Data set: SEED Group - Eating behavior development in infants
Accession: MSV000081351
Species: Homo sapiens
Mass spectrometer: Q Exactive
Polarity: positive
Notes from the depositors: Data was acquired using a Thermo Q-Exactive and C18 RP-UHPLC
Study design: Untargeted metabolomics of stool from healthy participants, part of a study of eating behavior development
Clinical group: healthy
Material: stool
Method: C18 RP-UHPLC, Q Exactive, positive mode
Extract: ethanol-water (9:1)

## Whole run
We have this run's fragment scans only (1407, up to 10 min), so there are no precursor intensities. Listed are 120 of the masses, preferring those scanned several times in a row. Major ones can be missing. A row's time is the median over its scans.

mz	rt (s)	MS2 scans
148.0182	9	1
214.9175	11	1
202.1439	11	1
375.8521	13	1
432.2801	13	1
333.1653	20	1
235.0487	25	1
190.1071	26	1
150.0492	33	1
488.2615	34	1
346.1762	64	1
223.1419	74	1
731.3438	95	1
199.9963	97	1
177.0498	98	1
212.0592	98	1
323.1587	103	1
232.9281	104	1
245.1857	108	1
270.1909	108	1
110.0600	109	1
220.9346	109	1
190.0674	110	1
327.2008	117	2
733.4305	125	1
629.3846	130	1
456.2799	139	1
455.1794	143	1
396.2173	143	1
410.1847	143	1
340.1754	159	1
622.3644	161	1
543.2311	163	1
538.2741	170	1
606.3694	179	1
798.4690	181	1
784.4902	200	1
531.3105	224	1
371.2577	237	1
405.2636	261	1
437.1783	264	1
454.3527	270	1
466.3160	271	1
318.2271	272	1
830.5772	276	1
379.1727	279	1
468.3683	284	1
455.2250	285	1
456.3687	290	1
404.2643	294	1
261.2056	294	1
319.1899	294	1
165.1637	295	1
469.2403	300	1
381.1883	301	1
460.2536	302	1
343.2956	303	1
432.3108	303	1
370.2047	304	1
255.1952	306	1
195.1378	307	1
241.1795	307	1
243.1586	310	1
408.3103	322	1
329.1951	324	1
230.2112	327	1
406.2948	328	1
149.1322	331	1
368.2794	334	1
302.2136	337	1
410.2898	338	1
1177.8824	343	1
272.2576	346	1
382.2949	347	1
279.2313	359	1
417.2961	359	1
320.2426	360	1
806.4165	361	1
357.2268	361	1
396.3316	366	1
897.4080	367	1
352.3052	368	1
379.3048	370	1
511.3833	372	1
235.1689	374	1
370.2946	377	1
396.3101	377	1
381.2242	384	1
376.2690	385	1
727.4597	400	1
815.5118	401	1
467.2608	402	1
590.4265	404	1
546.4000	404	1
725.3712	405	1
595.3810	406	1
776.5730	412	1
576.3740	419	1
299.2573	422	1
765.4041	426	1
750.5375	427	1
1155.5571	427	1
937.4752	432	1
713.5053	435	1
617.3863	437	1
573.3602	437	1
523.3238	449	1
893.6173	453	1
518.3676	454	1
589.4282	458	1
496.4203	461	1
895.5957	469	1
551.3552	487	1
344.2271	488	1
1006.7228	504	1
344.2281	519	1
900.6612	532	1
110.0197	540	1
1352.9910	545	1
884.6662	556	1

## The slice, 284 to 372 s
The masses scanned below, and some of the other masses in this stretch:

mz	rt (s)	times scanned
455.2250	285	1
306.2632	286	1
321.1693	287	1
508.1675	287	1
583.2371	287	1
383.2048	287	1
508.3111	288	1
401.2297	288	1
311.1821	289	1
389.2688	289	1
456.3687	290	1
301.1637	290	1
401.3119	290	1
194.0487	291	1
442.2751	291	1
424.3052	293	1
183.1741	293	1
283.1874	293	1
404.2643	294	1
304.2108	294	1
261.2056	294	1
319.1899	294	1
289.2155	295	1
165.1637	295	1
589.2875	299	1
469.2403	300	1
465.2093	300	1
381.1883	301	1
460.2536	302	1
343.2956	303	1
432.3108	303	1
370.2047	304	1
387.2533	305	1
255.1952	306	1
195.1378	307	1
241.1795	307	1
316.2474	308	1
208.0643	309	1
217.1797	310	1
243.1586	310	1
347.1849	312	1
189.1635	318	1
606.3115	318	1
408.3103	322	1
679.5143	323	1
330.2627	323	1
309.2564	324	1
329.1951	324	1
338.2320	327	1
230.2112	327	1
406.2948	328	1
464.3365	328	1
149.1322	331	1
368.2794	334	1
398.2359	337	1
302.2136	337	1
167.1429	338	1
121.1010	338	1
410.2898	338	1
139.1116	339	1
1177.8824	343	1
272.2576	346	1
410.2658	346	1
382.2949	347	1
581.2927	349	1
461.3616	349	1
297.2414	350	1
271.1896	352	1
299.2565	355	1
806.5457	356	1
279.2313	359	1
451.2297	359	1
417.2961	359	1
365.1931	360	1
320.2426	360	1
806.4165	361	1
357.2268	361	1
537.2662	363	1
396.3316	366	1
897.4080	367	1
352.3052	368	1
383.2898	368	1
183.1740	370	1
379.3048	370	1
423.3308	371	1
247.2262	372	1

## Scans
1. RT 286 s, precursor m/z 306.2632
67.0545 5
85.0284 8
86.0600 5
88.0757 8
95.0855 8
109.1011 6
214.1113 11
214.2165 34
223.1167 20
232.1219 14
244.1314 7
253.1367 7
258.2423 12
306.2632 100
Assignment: Best ion formula, uncertain: C16H36NO4+. A better scan would help confirm this.
Annotated peaks: 67.0545 C5H7+; 85.0284 C4H5O2+; 86.0600 C4H8NO+; 88.0757 C4H10NO+; 95.0855 C7H11+; 109.1011 C8H13+; 214.2165 C13H28NO+; 258.2423 C15H32NO2+; 306.2632 precursor
Ranked candidates for C16H35NO4 [M+H]+: 3-[decyl(2,3-dihydroxypropyl)amino]propane-1,2-diol, CCCCCCCCCCN(CC(O)CO)CC(O)CO (0.06); CCCCCCCCCC[N+]([O-])(CCO)CCOCCO (in silico) (0.04); other (0.90)

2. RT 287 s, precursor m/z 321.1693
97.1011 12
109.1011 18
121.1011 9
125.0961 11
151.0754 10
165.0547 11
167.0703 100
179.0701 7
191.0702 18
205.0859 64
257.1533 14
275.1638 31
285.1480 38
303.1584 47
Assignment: The ion is C18H25O5+.
Annotated peaks: 97.1011 C7H13+; 109.1011 C8H13+; 121.1011 C9H13+; 125.0961 C8H13O+; 151.0754 C9H11O2+; 165.0547 C9H9O3+; 167.0703 C9H11O3+; 179.0701 C10H11O3+; 191.0702 C11H11O3+; 205.0859 C12H13O3+; 257.1533 C17H21O2+; 275.1638 C17H23O3+; 285.1480 C18H21O3+; 303.1584 C18H23O4+

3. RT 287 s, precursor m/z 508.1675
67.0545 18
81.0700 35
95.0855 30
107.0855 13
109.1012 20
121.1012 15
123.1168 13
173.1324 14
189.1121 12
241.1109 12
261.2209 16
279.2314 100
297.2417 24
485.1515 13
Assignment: Small ions: 173.1324 C13H17+, 123.1168 C9H15+, 121.1012 C9H13+, 109.1012 C8H13+, 107.0855 C8H11+, 95.0855 C7H11+, 81.0700 C6H9+, 67.0545 C5H7+.

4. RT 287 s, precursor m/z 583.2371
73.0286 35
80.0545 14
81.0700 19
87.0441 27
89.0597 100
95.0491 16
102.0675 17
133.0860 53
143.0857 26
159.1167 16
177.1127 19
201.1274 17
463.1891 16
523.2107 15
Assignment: Best ion formula, uncertain: C26H40NaO13+. A better scan would help confirm this.
Annotated peaks: 73.0286 C3H5O2+; 81.0700 C6H9+; 87.0441 C4H7O2+; 89.0597 C4H9O2+; 95.0491 C6H7O+; 143.0857 C11H11+; 159.1167 C12H15+; 177.1127 C8H17O4+; 201.1274 C14H17O+

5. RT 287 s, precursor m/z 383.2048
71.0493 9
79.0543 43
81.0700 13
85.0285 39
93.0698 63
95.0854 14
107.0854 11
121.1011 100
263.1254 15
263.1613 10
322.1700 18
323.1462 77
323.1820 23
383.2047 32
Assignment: Likely formula C18H32O7 ([M+Na]+, ion C18H32NaO7+). A better scan would help confirm this.
Annotated peaks: 71.0493 C4H7O+; 79.0543 C6H7+; 81.0700 C6H9+; 85.0285 C4H5O2+; 93.0698 C7H9+; 95.0854 C7H11+; 107.0854 C8H11+; 121.1011 C9H13+; 263.1254 C13H20NaO4+; 263.1613 C14H24NaO3+; 323.1462 C15H24NaO6+; 323.1820 C16H28NaO5+; 383.2047 precursor

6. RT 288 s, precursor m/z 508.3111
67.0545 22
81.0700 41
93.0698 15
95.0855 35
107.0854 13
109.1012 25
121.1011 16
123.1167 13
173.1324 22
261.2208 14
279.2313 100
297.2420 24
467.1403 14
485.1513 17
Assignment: Likely formula C24H42O10 ([M+NH4]+, ion C24H46NO10+). Likely class: Fatty Acyls.
Annotated peaks: 67.0545 C5H7+; 81.0700 C6H9+; 93.0698 C7H9+; 95.0855 C7H11+; 107.0854 C8H11+; 109.1012 C8H13+; 121.1011 C9H13+; 123.1167 C9H15+; 173.1324 C13H17+; 261.2208 C18H29O+; 279.2313 C18H31O2+; 297.2420 C18H33O3+
Ranked candidates for C24H42O10 [M+NH4]+: 12-Hydroxy-13-O-glucuronoside-octadec-9Z-enoate, CCCCCC(O)C(CC=CCCCCCCCC(=O)O)OC1OC(C(=O)O)C(O)C(O)C1O (0.11); 12-O-Glucuronoside-13-hydroxyoctadec-9Z-enoate, CCCCCC(OC1OC(C(=O)O)C(O)C(O)C1O)C(O)CC=CCCCCCCCC(=O)O (0.11); 9-Hydroxy-10-O-glucuronoside-12Z-octadecenoate, CCCCCC=CCC(OC1OC(C(=O)O)C(O)C(O)C1O)C(O)CCCCCCCC(=O)O (0.06); 10-Hydroxy-octadec-12Z-enoate-9-glucuronide, CCCCCC=CCC(O)C(CCCCCCCC(=O)O)OC1OC(C(=O)O)C(O)C(O)C1O (0.04); other (0.68)

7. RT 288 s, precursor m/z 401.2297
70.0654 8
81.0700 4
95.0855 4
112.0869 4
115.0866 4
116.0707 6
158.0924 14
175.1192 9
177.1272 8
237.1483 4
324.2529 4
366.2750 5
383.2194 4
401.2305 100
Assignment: Ranked ion formulas (unconfirmed): C20H29N6O3+ 0.10. Precursor loses H2O to 383.2194. Small ions: 158.0924 C6H12N3O2+, 116.0707 C5H10NO2+, 115.0866 C5H11N2O+, 112.0869 C5H10N3+, 95.0855 C7H11+, 81.0700 C6H9+, 70.0654 C4H8N+. Often a marker: 70.0654 (proline immonium); isomers are possible.

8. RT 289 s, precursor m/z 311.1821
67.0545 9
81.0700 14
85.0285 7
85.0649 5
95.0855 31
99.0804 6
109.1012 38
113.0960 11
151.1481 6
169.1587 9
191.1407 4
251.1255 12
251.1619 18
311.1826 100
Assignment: Likely formula C15H28O5 ([M+Na]+, ion C15H28NaO5+). A better scan would help confirm this.
Annotated peaks: 67.0545 C5H7+; 81.0700 C6H9+; 85.0285 C4H5O2+; 85.0649 C5H9O+; 95.0855 C7H11+; 99.0804 C6H11O+; 109.1012 C8H13+; 113.0960 C7H13O+; 151.1481 C11H19+; 169.1587 C11H21O+; 191.1407 C11H20NaO+; 251.1255 C12H20NaO4+; 251.1619 C13H24NaO3+; 311.1826 precursor

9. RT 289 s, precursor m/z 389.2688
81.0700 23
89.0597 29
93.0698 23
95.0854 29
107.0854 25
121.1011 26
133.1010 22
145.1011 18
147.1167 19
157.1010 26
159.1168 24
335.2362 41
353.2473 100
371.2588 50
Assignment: Likely formula C24H40O6 ([M+H-2H2O]+, ion C24H37O4+). Likely class: Steroids and steroid derivatives.
Annotated peaks: 81.0700 C6H9+; 93.0698 C7H9+; 95.0854 C7H11+; 107.0854 C8H11+; 121.1011 C9H13+; 145.1011 C11H13+; 147.1167 C11H15+; 157.1010 C12H13+; 159.1168 C12H15+; 335.2362 C24H31O+; 353.2473 C24H33O2+; 371.2588 C24H35O3+
Ranked candidates: 3beta,7alpha,12alpha-Trihydroxychol-5-en-24-oic Acid, CC(CCC(=O)O)C1CCC2C3C(O)C=C4CC(O)CCC4(C)C3CC(O)C12C as [M+H-H2O]+ (0.11); CC(CCC(=O)O)C1CCC2C3C(O)C(O)C4CC(O)CCC4(C)C3CC(O)C12C as [M+H-2H2O]+ (0.05); CC(CCC(=O)O)C1CCC2C3C(=O)C(O)C4CC(O)CCC4(C)C3CCC12C as [M+H-H2O]+ (0.04); other (0.80)

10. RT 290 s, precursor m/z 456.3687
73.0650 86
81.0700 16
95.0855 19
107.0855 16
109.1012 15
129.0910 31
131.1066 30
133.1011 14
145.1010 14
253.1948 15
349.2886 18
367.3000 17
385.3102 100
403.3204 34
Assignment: Likely formula C26H46O5 ([M+NH4]+, ion C26H50NO5+). Likely class: Steroids and steroid derivatives.
Annotated peaks: 73.0650 C4H9O+; 81.0700 C6H9+; 95.0855 C7H11+; 107.0855 C8H11+; 109.1012 C8H13+; 129.0910 C7H13O2+; 131.1066 C7H15O2+; 145.1010 C11H13+; 367.3000 C26H39O+; 385.3102 C26H41O2+; 403.3204 C26H43O3+
Ranked candidates for C26H46O5 [M+NH4]+: CC(O)C(O)CCC(C)C1CCC2C3C(O)CC4CC(O)CCC4(C)C3CC(O)C12C (0.12); CC(CCC(O)C(O)CO)C1CCC2C3C(O)CC4CC(O)CCC4(C)C3CCC12C (in silico) (0.05); CC(CCC(O)CCO)C1CCC2C3C(O)CC4CC(O)CCC4(C)C3CC(O)C12C (0.04); other (0.79)

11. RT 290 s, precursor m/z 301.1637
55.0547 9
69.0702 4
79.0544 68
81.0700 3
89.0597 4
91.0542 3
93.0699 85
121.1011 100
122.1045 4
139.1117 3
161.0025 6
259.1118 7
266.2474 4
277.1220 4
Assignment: Likely formula C15H24O6 ([M+H]+, ion C15H25O6+).
Annotated peaks: 55.0547 C4H7+; 69.0702 C5H9+; 79.0544 C6H7+; 93.0699 C7H9+; 121.1011 C9H13+

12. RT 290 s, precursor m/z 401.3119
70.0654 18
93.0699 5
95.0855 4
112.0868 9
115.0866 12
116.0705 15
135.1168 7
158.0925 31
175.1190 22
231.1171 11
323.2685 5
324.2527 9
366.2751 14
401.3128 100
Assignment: [M+H]+ of C20H40N4O4; a weak lead is 3-hydroxytetradecanoyl arginine, CCCCCCCCCCCC(O)CC(=O)NC(CCCNC(=N)N)C(=O)O or something close to it. The candidate was generated in silico.
Annotated peaks: 70.0654 C4H8N+; 93.0699 C7H9+; 95.0855 C7H11+; 112.0868 C5H10N3+; 115.0866 C5H11N2O+; 116.0705 C5H10NO2+; 135.1168 C10H15+; 158.0925 C6H12N3O2+; 175.1190 C6H15N4O2+; 323.2685 C19H35N2O2+; 324.2527 C19H34NO3+; 366.2751 C20H36N3O3+; 401.3128 precursor

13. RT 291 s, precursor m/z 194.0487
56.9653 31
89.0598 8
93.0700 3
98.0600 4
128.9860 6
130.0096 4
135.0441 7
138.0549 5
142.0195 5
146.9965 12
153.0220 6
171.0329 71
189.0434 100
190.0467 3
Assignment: Likely calcium adduct ion: CaC8H12NO2+.

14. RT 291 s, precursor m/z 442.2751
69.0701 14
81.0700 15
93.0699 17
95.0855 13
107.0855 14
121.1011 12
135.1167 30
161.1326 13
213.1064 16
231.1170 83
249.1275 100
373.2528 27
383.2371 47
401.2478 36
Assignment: Ranked ion formulas (unconfirmed): C30H36NO2+ 0.12. Small ions: 161.1326 C12H17+, 135.1167 C10H15+, 121.1011 C9H13+, 107.0855 C8H11+, 95.0855 C7H11+, 93.0699 C7H9+, 81.0700 C6H9+, 69.0701 C5H9+.

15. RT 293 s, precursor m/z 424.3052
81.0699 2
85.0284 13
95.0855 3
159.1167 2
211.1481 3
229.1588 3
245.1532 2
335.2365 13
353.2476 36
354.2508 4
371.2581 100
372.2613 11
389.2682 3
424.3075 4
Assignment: Likely 3-Dehydrocholic acid, CC(CCC(=O)O)C1CCC2C3C(O)CC4CC(=O)CCC4(C)C3CC(O)C12C or a close isomer (C24H38O5, [M+NH4]+).
Annotated peaks: 85.0284 C4H5O2+; 335.2365 C24H31O+; 353.2476 C24H33O2+; 371.2581 C24H35O3+; 424.3075 precursor
Ranked candidates for C24H38O5 [M+NH4]+: 3-Dehydrocholic acid, CC(CCC(=O)O)C1CCC2C3C(O)CC4CC(=O)CCC4(C)C3CC(O)C12C (0.31); other (0.69)

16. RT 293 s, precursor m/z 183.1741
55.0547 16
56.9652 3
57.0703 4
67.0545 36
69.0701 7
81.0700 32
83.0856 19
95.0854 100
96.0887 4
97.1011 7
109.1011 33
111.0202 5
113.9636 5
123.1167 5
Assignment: The ion is C12H23O+.
Annotated peaks: 55.0547 C4H7+; 67.0545 C5H7+; 69.0701 C5H9+; 81.0700 C6H9+; 83.0856 C6H11+; 95.0854 C7H11+; 97.1011 C7H13+; 109.1011 C8H13+; 123.1167 C9H15+

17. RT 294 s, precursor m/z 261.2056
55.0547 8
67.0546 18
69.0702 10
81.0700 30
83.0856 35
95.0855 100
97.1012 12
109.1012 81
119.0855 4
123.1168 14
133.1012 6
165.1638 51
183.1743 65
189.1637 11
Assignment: Likely formula C14H28O4 ([M+H]+, ion C14H29O4+).
Annotated peaks: 55.0547 C4H7+; 67.0546 C5H7+; 69.0702 C5H9+; 81.0700 C6H9+; 83.0856 C6H11+; 95.0855 C7H11+; 97.1012 C7H13+; 109.1012 C8H13+; 119.0855 C9H11+; 123.1168 C9H15+; 165.1638 C12H21+; 183.1743 C12H23O+; 189.1637 C14H21+
Ranked candidates for C14H28O4 [M+H]+: 3,11-dihydroxy-6,8-dimethyldodecanoic acid, CC(O)CCC(C)CC(C)CCC(O)CC(=O)O (0.17); 3,14-dihydroxymyristic acid, O=C(O)CC(O)CCCCCCCCCCCO (0.07); CCCCCCCCCC(O)CC(O)CC(=O)O (in silico) (0.06); Ipurolic acid, CCCC(O)CCCCCCCC(O)CC(=O)O (0.04); 3,5-dihydroxy-6,8,8-trimethylundecanoic acid, CCCC(C)(C)CC(C)C(O)CC(O)CC(=O)O (0.03); other (0.63)

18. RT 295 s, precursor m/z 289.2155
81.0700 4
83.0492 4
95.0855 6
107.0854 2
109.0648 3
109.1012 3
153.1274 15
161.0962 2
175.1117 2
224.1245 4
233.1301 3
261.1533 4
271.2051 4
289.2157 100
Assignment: [M+H]+ of C19H28O2; a weak lead is Trestolone, CC1C=C2CC(=O)CCC2C2CCC3(C)C(O)CCC3C12 or something close to it.
Annotated peaks: 81.0700 C6H9+; 83.0492 C5H7O+; 95.0855 C7H11+; 107.0854 C8H11+; 109.0648 C7H9O+; 109.1012 C8H13+; 153.1274 C10H17O+; 161.0962 C11H13O+; 175.1117 C12H15O+; 271.2051 C19H27O+; 289.2157 precursor
Ranked candidates for C19H28O2 [M+H]+: Trestolone, CC1C=C2CC(=O)CCC2C2CCC3(C)C(O)CCC3C12 (0.25); Normethandrone, CC1(O)CCC2C3CCC4=CC(=O)CCC4C3CCC21C (0.18); other (0.57)

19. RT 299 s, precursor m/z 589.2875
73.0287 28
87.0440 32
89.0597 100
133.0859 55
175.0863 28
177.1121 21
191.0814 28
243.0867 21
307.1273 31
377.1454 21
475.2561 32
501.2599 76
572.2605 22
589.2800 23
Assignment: Ranked ion formulas (unconfirmed): C29H41N4O9+ 0.19. Precursor loses NH3 to 572.2605. Small ions: 89.0597 C4H9O2+, 87.0440 C4H7O2+, 73.0287 C3H5O2+. Often a marker: 89.0597 (polyethylene glycol unit); isomers are possible.

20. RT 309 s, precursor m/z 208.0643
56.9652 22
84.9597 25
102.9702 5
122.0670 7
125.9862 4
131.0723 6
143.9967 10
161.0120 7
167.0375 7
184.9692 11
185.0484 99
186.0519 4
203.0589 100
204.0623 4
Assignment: Likely calcium adduct ion: CaC9H14NO2+.

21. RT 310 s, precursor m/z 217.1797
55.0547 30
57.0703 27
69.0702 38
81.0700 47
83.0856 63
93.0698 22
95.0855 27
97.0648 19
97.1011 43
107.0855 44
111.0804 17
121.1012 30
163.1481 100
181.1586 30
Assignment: Likely formula C12H24O3 ([M+H]+, ion C12H25O3+).
Annotated peaks: 55.0547 C4H7+; 57.0703 C4H9+; 69.0702 C5H9+; 81.0700 C6H9+; 83.0856 C6H11+; 93.0698 C7H9+; 95.0855 C7H11+; 97.0648 C6H9O+; 97.1011 C7H13+; 107.0855 C8H11+; 111.0804 C7H11O+; 121.1012 C9H13+; 163.1481 C12H19+; 181.1586 C12H21O+

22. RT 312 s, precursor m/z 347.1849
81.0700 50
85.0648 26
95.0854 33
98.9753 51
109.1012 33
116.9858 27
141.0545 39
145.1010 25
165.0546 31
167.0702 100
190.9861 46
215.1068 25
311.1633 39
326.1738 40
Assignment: The ion is C20H27O5+.
Annotated peaks: 81.0700 C6H9+; 85.0648 C5H9O+; 95.0854 C7H11+; 109.1012 C8H13+; 141.0545 C7H9O3+; 145.1010 C11H13+; 165.0546 C9H9O3+; 167.0702 C9H11O3+; 215.1068 C14H15O2+; 311.1633 C20H23O3+

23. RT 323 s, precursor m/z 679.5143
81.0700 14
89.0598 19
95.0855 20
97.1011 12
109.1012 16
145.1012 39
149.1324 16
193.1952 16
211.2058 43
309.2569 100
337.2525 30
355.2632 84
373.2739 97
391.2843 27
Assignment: Ranked ion formulas (unconfirmed): C40H71O8+ 0.82. Top candidate: [M+H]+ of C40H70O8. If C40H71O8+: fragments: 391.2843 C24H39O4+, 373.2739 C24H37O3+, 355.2632 C24H35O2+, 337.2525 C24H33O+, 309.2569 C23H33+, 211.2058 C14H27O+, 193.1952 C14H25+, 149.1324 C11H17+, 145.1012 C11H13+, 109.1012 C8H13+, 97.1011 C7H13+, 95.0855 C7H11+, 81.0700 C6H9+.

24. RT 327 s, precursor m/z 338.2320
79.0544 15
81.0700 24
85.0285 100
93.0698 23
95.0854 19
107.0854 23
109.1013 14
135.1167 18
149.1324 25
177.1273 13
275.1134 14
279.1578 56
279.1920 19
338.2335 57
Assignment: The ion is C19H32NO4+. Likely class: Fatty Acyls.
Annotated peaks: 79.0544 C6H7+; 81.0700 C6H9+; 85.0285 C4H5O2+; 93.0698 C7H9+; 95.0854 C7H11+; 107.0854 C8H11+; 109.1013 C8H13+; 135.1167 C10H15+; 149.1324 C11H17+; 177.1273 C12H17O+; 279.1578 C16H23O4+; 338.2335 precursor

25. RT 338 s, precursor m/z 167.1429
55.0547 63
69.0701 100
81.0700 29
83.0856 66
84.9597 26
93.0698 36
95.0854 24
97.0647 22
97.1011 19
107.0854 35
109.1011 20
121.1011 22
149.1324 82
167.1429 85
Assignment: The ion is C11H19O+.
Annotated peaks: 55.0547 C4H7+; 69.0701 C5H9+; 81.0700 C6H9+; 83.0856 C6H11+; 93.0698 C7H9+; 95.0854 C7H11+; 97.0647 C6H9O+; 97.1011 C7H13+; 107.0854 C8H11+; 109.1011 C8H13+; 121.1011 C9H13+; 149.1324 C11H17+; 167.1429 precursor

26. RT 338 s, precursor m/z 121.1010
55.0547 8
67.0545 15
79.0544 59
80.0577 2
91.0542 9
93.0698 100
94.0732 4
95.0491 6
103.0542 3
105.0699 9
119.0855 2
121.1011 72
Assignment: The ion is C9H13+.
Annotated peaks: 55.0547 C4H7+; 67.0545 C5H7+; 79.0544 C6H7+; 91.0542 C7H7+; 93.0698 C7H9+; 105.0699 C8H9+; 121.1011 precursor

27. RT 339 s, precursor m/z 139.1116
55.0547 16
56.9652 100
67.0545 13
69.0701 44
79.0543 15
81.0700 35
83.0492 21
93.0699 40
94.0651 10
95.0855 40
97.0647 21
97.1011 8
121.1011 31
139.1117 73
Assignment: The ion is C9H15O+.
Annotated peaks: 55.0547 C4H7+; 67.0545 C5H7+; 69.0701 C5H9+; 79.0543 C6H7+; 81.0700 C6H9+; 83.0492 C5H7O+; 93.0699 C7H9+; 95.0855 C7H11+; 97.0647 C6H9O+; 97.1011 C7H13+; 121.1011 C9H13+; 139.1117 precursor

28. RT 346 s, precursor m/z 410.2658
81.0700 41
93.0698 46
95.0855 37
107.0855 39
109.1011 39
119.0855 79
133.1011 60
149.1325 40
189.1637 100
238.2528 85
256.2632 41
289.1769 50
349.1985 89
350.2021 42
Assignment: Ranked ion formulas (unconfirmed): C21H36N3O5+ 0.10. Small ions: 149.1325 C11H17+, 119.0855 C9H11+, 109.1011 C8H13+, 107.0855 C8H11+, 95.0855 C7H11+, 93.0698 C7H9+, 81.0700 C6H9+.

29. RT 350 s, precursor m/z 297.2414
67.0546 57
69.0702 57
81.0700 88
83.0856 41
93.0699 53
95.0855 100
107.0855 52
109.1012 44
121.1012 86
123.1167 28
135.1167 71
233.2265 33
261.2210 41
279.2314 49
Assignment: [M+H-H2O]+ of 8-hydroxy-8-(3-octyloxiran-2-yl)octanoic acid (C18H34O4); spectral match. CCCCCCCCC1OC1C(O)CCCCCCC(=O)O. Class: Organic acids and derivatives > Hydroxy acids and derivatives.
Annotated peaks: 67.0546 C5H7+; 69.0702 C5H9+; 81.0700 C6H9+; 83.0856 C6H11+; 93.0699 C7H9+; 95.0855 C7H11+; 107.0855 C8H11+; 109.1012 C8H13+; 121.1012 C9H13+; 123.1167 C9H15+; 135.1167 C10H15+; 233.2265 C17H29+; 261.2210 C18H29O+; 279.2314 C18H31O2+

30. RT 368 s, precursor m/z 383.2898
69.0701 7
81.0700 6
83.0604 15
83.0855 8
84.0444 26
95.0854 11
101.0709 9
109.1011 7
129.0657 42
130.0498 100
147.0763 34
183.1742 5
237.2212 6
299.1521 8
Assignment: [M+H]+ of FA 16:1 amide of glutamine, C21H38N2O4; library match, given at the level the spectrum supports. (N-acyl amide).
Annotated peaks: 81.0700 C6H9+; 83.0604 C4H7N2+; 83.0855 C6H11+; 84.0444 C4H6NO+; 95.0854 C7H11+; 101.0709 C4H9N2O+; 109.1011 C8H13+; 129.0657 C5H9N2O2+; 130.0498 C5H8NO3+; 147.0763 C5H11N2O3+; 237.2212 C16H29O+

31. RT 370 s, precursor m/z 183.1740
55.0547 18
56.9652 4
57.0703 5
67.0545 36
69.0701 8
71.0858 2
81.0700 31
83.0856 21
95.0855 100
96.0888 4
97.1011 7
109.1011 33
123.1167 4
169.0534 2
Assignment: The ion is C12H23O+.
Annotated peaks: 55.0547 C4H7+; 57.0703 C4H9+; 67.0545 C5H7+; 69.0701 C5H9+; 81.0700 C6H9+; 83.0856 C6H11+; 95.0855 C7H11+; 97.1011 C7H13+; 109.1011 C8H13+; 123.1167 C9H15+

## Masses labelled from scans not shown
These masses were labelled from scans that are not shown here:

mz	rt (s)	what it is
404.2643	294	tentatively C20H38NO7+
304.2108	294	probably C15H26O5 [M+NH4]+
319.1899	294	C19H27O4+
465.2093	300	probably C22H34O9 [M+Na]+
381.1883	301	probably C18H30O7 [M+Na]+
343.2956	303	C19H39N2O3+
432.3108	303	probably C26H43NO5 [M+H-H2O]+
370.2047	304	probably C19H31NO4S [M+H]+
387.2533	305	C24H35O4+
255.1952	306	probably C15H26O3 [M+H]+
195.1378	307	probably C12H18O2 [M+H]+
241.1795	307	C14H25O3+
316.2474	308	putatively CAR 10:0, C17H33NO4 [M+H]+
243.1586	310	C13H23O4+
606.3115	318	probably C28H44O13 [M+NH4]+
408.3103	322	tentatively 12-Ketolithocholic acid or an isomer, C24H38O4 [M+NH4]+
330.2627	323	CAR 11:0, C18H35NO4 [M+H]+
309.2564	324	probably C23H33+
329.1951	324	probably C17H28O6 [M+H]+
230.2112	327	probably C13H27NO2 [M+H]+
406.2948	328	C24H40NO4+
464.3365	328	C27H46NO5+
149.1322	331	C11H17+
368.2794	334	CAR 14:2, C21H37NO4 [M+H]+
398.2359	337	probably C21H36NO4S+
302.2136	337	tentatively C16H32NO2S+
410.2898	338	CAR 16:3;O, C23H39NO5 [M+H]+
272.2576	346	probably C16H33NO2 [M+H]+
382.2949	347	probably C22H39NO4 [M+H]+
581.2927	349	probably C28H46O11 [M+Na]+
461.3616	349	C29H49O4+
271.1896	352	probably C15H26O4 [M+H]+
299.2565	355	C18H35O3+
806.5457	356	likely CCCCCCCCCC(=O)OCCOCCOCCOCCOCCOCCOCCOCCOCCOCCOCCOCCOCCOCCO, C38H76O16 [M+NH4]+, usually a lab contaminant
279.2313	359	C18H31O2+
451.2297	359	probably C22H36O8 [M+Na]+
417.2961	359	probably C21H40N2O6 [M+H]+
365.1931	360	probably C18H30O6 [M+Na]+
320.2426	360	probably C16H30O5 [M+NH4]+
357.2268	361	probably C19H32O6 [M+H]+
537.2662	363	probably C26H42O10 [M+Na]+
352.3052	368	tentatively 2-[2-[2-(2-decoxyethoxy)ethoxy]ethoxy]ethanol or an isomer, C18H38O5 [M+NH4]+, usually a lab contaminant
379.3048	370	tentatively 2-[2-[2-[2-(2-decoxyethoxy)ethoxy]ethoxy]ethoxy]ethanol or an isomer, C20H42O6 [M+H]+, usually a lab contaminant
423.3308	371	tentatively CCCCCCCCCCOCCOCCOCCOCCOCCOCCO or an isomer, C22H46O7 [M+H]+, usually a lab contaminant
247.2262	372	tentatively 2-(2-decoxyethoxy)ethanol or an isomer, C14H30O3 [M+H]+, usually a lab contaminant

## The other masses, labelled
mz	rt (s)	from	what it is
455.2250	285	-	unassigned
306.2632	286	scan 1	tentatively C16H36NO4+
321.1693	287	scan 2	C18H25O5+
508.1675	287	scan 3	unassigned
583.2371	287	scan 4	tentatively C26H40NaO13+
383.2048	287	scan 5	probably C18H32O7 [M+Na]+
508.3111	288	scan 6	probably C24H42O10 [M+NH4]+
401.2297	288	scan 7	unassigned
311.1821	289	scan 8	probably C15H28O5 [M+Na]+
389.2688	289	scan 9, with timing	probably [M+H-H2O]+ of the molecule that gives 424.3052 (likely 3-Dehydrocholic acid or an isomer)
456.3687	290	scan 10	probably C26H46O5 [M+NH4]+
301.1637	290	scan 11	probably C15H24O6 [M+H]+
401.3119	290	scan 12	tentatively 3-hydroxytetradecanoyl arginine or an isomer, C20H40N4O4 [M+H]+
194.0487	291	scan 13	probably a calcium adduct ion
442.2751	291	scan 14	unassigned
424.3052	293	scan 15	likely 3-Dehydrocholic acid or an isomer, C24H38O5 [M+NH4]+
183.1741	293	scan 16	C12H23O+
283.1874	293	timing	probably [M+Na]+ of the molecule that gives 261.2056 (C14H28O4)
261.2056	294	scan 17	probably C14H28O4 [M+H]+
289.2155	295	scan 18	tentatively Trestolone or an isomer, C19H28O2 [M+H]+
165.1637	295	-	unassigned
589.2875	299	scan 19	unassigned
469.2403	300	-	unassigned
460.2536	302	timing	probably [M+NH4]+ of the molecule that gives 465.2093 (C22H34O9)
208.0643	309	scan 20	probably a calcium adduct ion
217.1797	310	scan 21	probably C12H24O3 [M+H]+
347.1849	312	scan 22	C20H27O5+
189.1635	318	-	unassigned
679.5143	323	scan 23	unassigned
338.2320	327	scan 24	C19H32NO4+
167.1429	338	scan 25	C11H19O+
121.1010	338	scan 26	C9H13+
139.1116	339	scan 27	C9H15O+
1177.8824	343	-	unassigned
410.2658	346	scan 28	unassigned
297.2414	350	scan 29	putatively 8-hydroxy-8-(3-octyloxiran-2-yl)octanoic acid, C18H34O4 [M+H-H2O]+
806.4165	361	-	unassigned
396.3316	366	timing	probably [M+NH4]+ of the molecule that gives 379.3048 (C20H42O6), usually a lab contaminant
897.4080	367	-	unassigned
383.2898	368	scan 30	putatively FA 16:1 amide of glutamine, C21H38N2O4 [M+H]+
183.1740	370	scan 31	C12H23O+

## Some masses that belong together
- At 293 s, 2 masses probably come from one molecule, likely 3-Dehydrocholic acid or an isomer (C24H38O5): 424.3052 [M+NH4]+ and 389.2688 [M+H-H2O]+.
- At 294 s, 2 masses probably come from one molecule, C14H28O4: 261.2056 [M+H]+ and 283.1874 [M+Na]+.
- At 300 s, 2 masses probably come from one molecule, C22H34O9: 465.2093 [M+Na]+ and 460.2536 [M+NH4]+.
- At 370 s, 2 masses probably come from one molecule, tentatively 2-[2-[2-[2-(2-decoxyethoxy)ethoxy]ethoxy]ethoxy]ethanol or an isomer (C20H42O6), usually a lab contaminant: 379.3048 [M+H]+ and 396.3316 [M+NH4]+.